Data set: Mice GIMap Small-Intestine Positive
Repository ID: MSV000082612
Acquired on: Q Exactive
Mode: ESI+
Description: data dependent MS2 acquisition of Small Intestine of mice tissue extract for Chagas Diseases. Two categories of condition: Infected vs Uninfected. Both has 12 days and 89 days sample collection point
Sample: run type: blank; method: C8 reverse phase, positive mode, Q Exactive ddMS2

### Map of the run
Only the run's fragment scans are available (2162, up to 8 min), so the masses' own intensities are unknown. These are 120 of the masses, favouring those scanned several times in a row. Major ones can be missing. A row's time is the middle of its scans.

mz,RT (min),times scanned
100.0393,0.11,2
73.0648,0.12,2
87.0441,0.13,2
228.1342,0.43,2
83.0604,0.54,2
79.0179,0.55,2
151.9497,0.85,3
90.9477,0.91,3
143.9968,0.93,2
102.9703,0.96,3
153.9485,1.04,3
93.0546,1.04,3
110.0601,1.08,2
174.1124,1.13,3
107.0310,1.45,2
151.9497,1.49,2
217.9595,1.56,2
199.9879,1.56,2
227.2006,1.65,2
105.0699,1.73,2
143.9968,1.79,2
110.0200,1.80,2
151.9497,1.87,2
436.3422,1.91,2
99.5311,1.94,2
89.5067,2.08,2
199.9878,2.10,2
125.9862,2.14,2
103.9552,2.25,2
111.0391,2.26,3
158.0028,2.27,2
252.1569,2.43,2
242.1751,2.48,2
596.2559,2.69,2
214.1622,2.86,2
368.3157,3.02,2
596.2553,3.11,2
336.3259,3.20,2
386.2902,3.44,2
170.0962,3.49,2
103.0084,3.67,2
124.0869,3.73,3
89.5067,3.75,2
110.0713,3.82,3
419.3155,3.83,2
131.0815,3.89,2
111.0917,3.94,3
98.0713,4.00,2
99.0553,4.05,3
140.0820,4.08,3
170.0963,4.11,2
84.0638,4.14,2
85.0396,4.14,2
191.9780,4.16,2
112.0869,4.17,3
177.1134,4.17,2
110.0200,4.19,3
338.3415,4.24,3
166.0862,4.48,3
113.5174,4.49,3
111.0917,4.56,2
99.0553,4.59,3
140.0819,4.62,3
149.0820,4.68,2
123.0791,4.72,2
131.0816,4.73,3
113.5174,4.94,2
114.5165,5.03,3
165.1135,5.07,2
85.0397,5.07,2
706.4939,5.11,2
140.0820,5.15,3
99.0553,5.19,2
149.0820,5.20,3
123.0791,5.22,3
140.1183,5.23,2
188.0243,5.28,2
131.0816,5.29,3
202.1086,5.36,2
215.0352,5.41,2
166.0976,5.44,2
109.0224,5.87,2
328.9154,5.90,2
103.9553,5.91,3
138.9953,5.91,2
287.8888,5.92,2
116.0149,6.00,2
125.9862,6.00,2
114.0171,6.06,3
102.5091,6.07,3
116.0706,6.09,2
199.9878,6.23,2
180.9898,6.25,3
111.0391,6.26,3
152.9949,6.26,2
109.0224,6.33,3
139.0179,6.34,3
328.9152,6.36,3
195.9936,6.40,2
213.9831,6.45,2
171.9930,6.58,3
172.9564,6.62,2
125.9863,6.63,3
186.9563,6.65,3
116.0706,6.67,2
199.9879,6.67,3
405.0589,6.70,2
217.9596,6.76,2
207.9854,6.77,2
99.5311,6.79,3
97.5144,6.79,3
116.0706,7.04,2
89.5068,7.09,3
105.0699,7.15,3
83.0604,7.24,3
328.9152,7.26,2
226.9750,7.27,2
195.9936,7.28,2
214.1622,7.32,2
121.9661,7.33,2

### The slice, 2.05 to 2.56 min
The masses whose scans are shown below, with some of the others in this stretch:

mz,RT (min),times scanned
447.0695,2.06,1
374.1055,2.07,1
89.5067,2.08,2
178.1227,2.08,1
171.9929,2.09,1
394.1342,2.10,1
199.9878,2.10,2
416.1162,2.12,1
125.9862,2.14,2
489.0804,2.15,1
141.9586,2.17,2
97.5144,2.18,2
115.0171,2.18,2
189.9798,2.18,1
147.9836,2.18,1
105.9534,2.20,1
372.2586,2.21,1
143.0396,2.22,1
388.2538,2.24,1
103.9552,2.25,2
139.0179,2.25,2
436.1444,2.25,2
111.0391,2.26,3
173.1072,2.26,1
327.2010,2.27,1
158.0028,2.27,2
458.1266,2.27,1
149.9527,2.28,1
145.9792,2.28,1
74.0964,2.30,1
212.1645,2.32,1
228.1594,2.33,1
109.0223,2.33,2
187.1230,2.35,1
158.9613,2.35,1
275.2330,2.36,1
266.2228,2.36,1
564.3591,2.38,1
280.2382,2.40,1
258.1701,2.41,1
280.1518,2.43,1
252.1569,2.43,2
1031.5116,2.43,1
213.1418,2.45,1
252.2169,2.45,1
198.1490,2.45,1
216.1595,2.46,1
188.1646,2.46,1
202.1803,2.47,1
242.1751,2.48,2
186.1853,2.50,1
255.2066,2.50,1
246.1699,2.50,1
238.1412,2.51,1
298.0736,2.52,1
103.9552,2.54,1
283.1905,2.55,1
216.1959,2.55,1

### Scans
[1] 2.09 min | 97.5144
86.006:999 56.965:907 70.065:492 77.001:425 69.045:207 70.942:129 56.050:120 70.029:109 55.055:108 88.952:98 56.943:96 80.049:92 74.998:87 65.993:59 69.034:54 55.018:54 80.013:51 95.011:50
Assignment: Unknown.

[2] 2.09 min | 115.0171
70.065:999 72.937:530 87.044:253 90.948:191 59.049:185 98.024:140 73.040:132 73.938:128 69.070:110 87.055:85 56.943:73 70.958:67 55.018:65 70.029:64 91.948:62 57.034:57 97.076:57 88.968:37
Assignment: Unassigned.

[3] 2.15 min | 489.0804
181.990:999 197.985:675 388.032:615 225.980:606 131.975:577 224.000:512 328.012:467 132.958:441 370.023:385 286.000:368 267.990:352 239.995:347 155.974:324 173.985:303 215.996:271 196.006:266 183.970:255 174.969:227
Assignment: Precursor loses C8H13NO5 to 286.000.

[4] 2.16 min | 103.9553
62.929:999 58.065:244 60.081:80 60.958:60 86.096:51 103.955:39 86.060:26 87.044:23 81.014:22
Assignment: No annotation.

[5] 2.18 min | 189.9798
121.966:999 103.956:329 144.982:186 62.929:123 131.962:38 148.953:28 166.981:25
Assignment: Likely inorganic or metal-containing ion.

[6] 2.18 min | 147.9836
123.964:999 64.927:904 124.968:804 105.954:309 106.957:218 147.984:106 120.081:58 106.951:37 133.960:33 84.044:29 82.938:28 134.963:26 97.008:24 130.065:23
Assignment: Likely inorganic or metal-containing ion.

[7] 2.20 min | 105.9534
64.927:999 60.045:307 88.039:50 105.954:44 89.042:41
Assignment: Unknown.

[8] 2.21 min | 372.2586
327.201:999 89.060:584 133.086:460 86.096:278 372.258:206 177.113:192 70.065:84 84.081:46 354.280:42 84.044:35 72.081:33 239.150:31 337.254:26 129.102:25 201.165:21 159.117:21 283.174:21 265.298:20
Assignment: Precursor loses C2H7N to 327.201. Best ion formula, uncertain: C16H38NO8+. Likely class: Organooxygen compounds.

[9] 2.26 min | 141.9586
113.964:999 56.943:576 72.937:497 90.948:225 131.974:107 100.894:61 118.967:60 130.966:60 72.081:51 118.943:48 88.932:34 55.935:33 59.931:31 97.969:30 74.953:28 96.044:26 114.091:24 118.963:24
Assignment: Likely inorganic or metal-containing ion.

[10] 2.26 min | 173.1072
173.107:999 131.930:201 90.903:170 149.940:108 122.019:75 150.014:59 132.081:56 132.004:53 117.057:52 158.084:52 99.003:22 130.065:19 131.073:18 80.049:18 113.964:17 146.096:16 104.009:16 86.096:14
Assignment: Best ion formula, uncertain: C11H13N2+.

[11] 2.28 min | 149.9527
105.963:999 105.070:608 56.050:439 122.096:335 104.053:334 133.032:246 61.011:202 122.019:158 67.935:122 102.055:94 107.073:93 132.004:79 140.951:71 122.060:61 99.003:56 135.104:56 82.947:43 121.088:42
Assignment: Precursor loses CO2 to 105.963.

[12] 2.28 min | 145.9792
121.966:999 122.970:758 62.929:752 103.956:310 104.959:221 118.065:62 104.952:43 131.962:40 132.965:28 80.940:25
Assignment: Likely inorganic or metal-containing ion.

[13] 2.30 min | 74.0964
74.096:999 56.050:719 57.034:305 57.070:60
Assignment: Best ion formula, uncertain: C4H12N+.

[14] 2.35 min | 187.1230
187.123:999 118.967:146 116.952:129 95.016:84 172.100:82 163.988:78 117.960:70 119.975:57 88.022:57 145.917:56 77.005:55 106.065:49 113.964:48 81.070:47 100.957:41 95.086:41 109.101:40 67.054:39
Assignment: Fragments with one fitting formula: 109.101 C8H13+, 106.065 C7H8N+, 95.086 C7H11+, 81.070 C6H9+, 67.054 C5H7+.

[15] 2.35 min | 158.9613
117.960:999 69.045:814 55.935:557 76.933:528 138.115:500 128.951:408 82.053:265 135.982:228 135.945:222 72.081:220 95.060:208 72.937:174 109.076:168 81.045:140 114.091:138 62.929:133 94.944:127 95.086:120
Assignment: Likely salt cluster ion. This scan alone may not settle the call.

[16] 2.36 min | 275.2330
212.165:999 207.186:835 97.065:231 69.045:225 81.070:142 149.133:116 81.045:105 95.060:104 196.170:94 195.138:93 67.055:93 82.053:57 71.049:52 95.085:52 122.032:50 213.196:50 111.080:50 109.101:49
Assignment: Best ion formula, uncertain: C14H31N2O3+.

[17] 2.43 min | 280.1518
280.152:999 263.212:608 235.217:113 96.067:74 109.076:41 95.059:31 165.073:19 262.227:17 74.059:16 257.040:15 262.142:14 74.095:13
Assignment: The ion is C13H23NNaO4+. This ion alone may not settle the call.

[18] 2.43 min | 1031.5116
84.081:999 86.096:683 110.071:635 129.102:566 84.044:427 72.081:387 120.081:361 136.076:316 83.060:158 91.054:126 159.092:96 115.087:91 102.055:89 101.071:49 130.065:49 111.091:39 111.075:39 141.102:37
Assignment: Fragments with one fitting formula: 129.102 C6H13N2O+, 110.071 C5H8N3+, 86.096 C5H12N+, 84.081 C5H10N+, 84.044 C4H6NO+. Possible markers: 110.071 (histidine immonium), 86.096 (leucine or isoleucine immonium), 84.081 (lysine or pipecolate immonium).

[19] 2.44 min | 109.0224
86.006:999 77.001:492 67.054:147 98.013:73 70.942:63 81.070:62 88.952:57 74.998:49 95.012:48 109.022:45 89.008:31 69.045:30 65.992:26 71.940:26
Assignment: Unassigned.

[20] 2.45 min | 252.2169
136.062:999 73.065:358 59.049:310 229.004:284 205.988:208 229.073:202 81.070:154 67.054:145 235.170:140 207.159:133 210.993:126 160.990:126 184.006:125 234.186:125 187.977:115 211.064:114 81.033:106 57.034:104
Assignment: Precursor loses C2H7N to 207.159. Best ion formula, uncertain: C12H30NO4+. This scan alone may not settle the call.

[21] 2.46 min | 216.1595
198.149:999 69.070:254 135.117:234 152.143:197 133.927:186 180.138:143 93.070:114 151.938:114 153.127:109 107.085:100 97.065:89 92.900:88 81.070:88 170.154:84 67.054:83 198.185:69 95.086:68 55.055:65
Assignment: Ion C11H22NO3+, likely [M+H]+ of C11H21NO3; structure open.

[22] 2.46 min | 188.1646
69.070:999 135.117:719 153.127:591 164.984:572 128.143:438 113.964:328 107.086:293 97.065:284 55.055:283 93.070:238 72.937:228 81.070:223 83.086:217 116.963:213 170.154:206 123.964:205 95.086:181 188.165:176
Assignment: Level 3: related to the [M+H]+ ion of 3-Hydroxydecanoic acid, CCCCCCCC(O)CC(=O)O, with +HN -O (-0.9840 Da). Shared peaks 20, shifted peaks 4. So [M+H]+ of C10H21NO2. The scaffold is a hypothesis.

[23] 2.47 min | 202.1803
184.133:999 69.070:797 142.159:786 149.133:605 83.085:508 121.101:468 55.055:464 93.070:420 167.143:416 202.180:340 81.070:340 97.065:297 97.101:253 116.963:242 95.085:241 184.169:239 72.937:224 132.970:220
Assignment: Precursor loses H2O to 184.169, H2O + NH3 to 167.143, C2H4O2 to 142.159. Ion C11H24NO2+, likely [M+H]+ of C11H23NO2; structure open.
Structure candidates for C11H23NO2 [M+H]+, most likely first:
- 12% 11-hydroxyundecanamide, NC(=O)CCCCCCCCCCO
- 11% 3-hydroxyundecanamide, CCCCCCCCC(O)CC(N)=O
- 5% 11-aminoundecanoicacid, NCCCCCCCCCCC(=O)O
- 72% something else

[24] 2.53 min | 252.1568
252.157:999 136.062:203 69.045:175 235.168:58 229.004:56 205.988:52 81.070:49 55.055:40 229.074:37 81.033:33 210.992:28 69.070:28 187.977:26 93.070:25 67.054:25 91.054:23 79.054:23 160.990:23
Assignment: The ion is C12H23NNaO3+. This ion alone may not settle the call.

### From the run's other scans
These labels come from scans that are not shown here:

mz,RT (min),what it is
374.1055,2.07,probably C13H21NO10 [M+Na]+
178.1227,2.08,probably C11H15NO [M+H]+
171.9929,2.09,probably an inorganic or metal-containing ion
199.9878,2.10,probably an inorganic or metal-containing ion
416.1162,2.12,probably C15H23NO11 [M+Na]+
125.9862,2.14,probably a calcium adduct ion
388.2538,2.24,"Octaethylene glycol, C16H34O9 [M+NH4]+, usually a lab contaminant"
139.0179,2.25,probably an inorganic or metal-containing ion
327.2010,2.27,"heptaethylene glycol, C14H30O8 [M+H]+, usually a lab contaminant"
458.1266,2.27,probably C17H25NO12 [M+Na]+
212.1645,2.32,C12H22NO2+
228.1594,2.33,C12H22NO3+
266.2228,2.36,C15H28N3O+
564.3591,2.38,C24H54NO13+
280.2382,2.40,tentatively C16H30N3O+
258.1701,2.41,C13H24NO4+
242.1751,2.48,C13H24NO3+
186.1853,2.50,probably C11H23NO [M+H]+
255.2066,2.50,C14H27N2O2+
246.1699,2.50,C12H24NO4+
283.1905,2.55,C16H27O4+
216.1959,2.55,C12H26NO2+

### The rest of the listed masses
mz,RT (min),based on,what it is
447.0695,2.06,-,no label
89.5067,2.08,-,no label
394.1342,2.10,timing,probably [M+H]+ of the molecule that gives 416.1162 (C15H23NO11)
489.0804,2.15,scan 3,no label
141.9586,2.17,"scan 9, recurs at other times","probably an inorganic or metal-containing ion (perhaps background, or a peak's tail)"
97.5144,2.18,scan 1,no label
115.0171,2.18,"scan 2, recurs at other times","no label (perhaps background, or a peak's tail)"
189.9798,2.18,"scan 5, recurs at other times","probably an inorganic or metal-containing ion (perhaps background, or a peak's tail)"
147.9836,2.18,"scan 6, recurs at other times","probably an inorganic or metal-containing ion (perhaps background, or a peak's tail)"
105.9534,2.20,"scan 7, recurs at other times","no label (perhaps background, or a peak's tail)"
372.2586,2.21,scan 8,tentatively C16H38NO8+
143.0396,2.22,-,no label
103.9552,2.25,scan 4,no label
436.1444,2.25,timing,probably [M+H]+ of the molecule that gives 458.1266 (C17H25NO12)
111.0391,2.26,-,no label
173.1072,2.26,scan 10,tentatively C11H13N2+
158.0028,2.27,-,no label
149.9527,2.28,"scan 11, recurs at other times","no label (perhaps background, or a peak's tail)"
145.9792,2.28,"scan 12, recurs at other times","probably an inorganic or metal-containing ion (perhaps background, or a peak's tail)"
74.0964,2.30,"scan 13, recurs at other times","tentatively C4H12N+ (perhaps background, or a peak's tail)"
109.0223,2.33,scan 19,no label
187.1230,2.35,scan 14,no label
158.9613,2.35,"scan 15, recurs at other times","probably a salt cluster ion (perhaps background, or a peak's tail)"
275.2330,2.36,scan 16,tentatively C14H31N2O3+
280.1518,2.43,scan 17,probably C13H23NNaO4+
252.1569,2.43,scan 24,probably C12H23NNaO3+
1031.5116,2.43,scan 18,no label
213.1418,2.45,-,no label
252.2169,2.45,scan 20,tentatively C12H30NO4+
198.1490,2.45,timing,probably [M+H-H2O]+ of the molecule that gives 216.1595 (C11H21NO3)
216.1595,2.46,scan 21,probably C11H21NO3 [M+H]+
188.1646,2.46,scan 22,probably C10H21NO2 [M+H]+
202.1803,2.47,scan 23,probably C11H23NO2 [M+H]+
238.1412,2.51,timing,probably [M+Na]+ of the molecule that gives 216.1595 (C11H21NO3)
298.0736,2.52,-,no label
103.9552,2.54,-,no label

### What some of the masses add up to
- At 2.12 min, 2 masses probably come from one molecule, C15H23NO11: 416.1162 [M+Na]+ and 394.1342 [M+H]+.
- At 2.27 min, 2 masses probably come from one molecule, C17H25NO12: 458.1266 [M+Na]+ and 436.1444 [M+H]+.
- At 2.46 min, 3 masses probably come from one molecule, C11H21NO3: 216.1595 [M+H]+, 238.1412 [M+Na]+ and 198.1490 [M+H-H2O]+.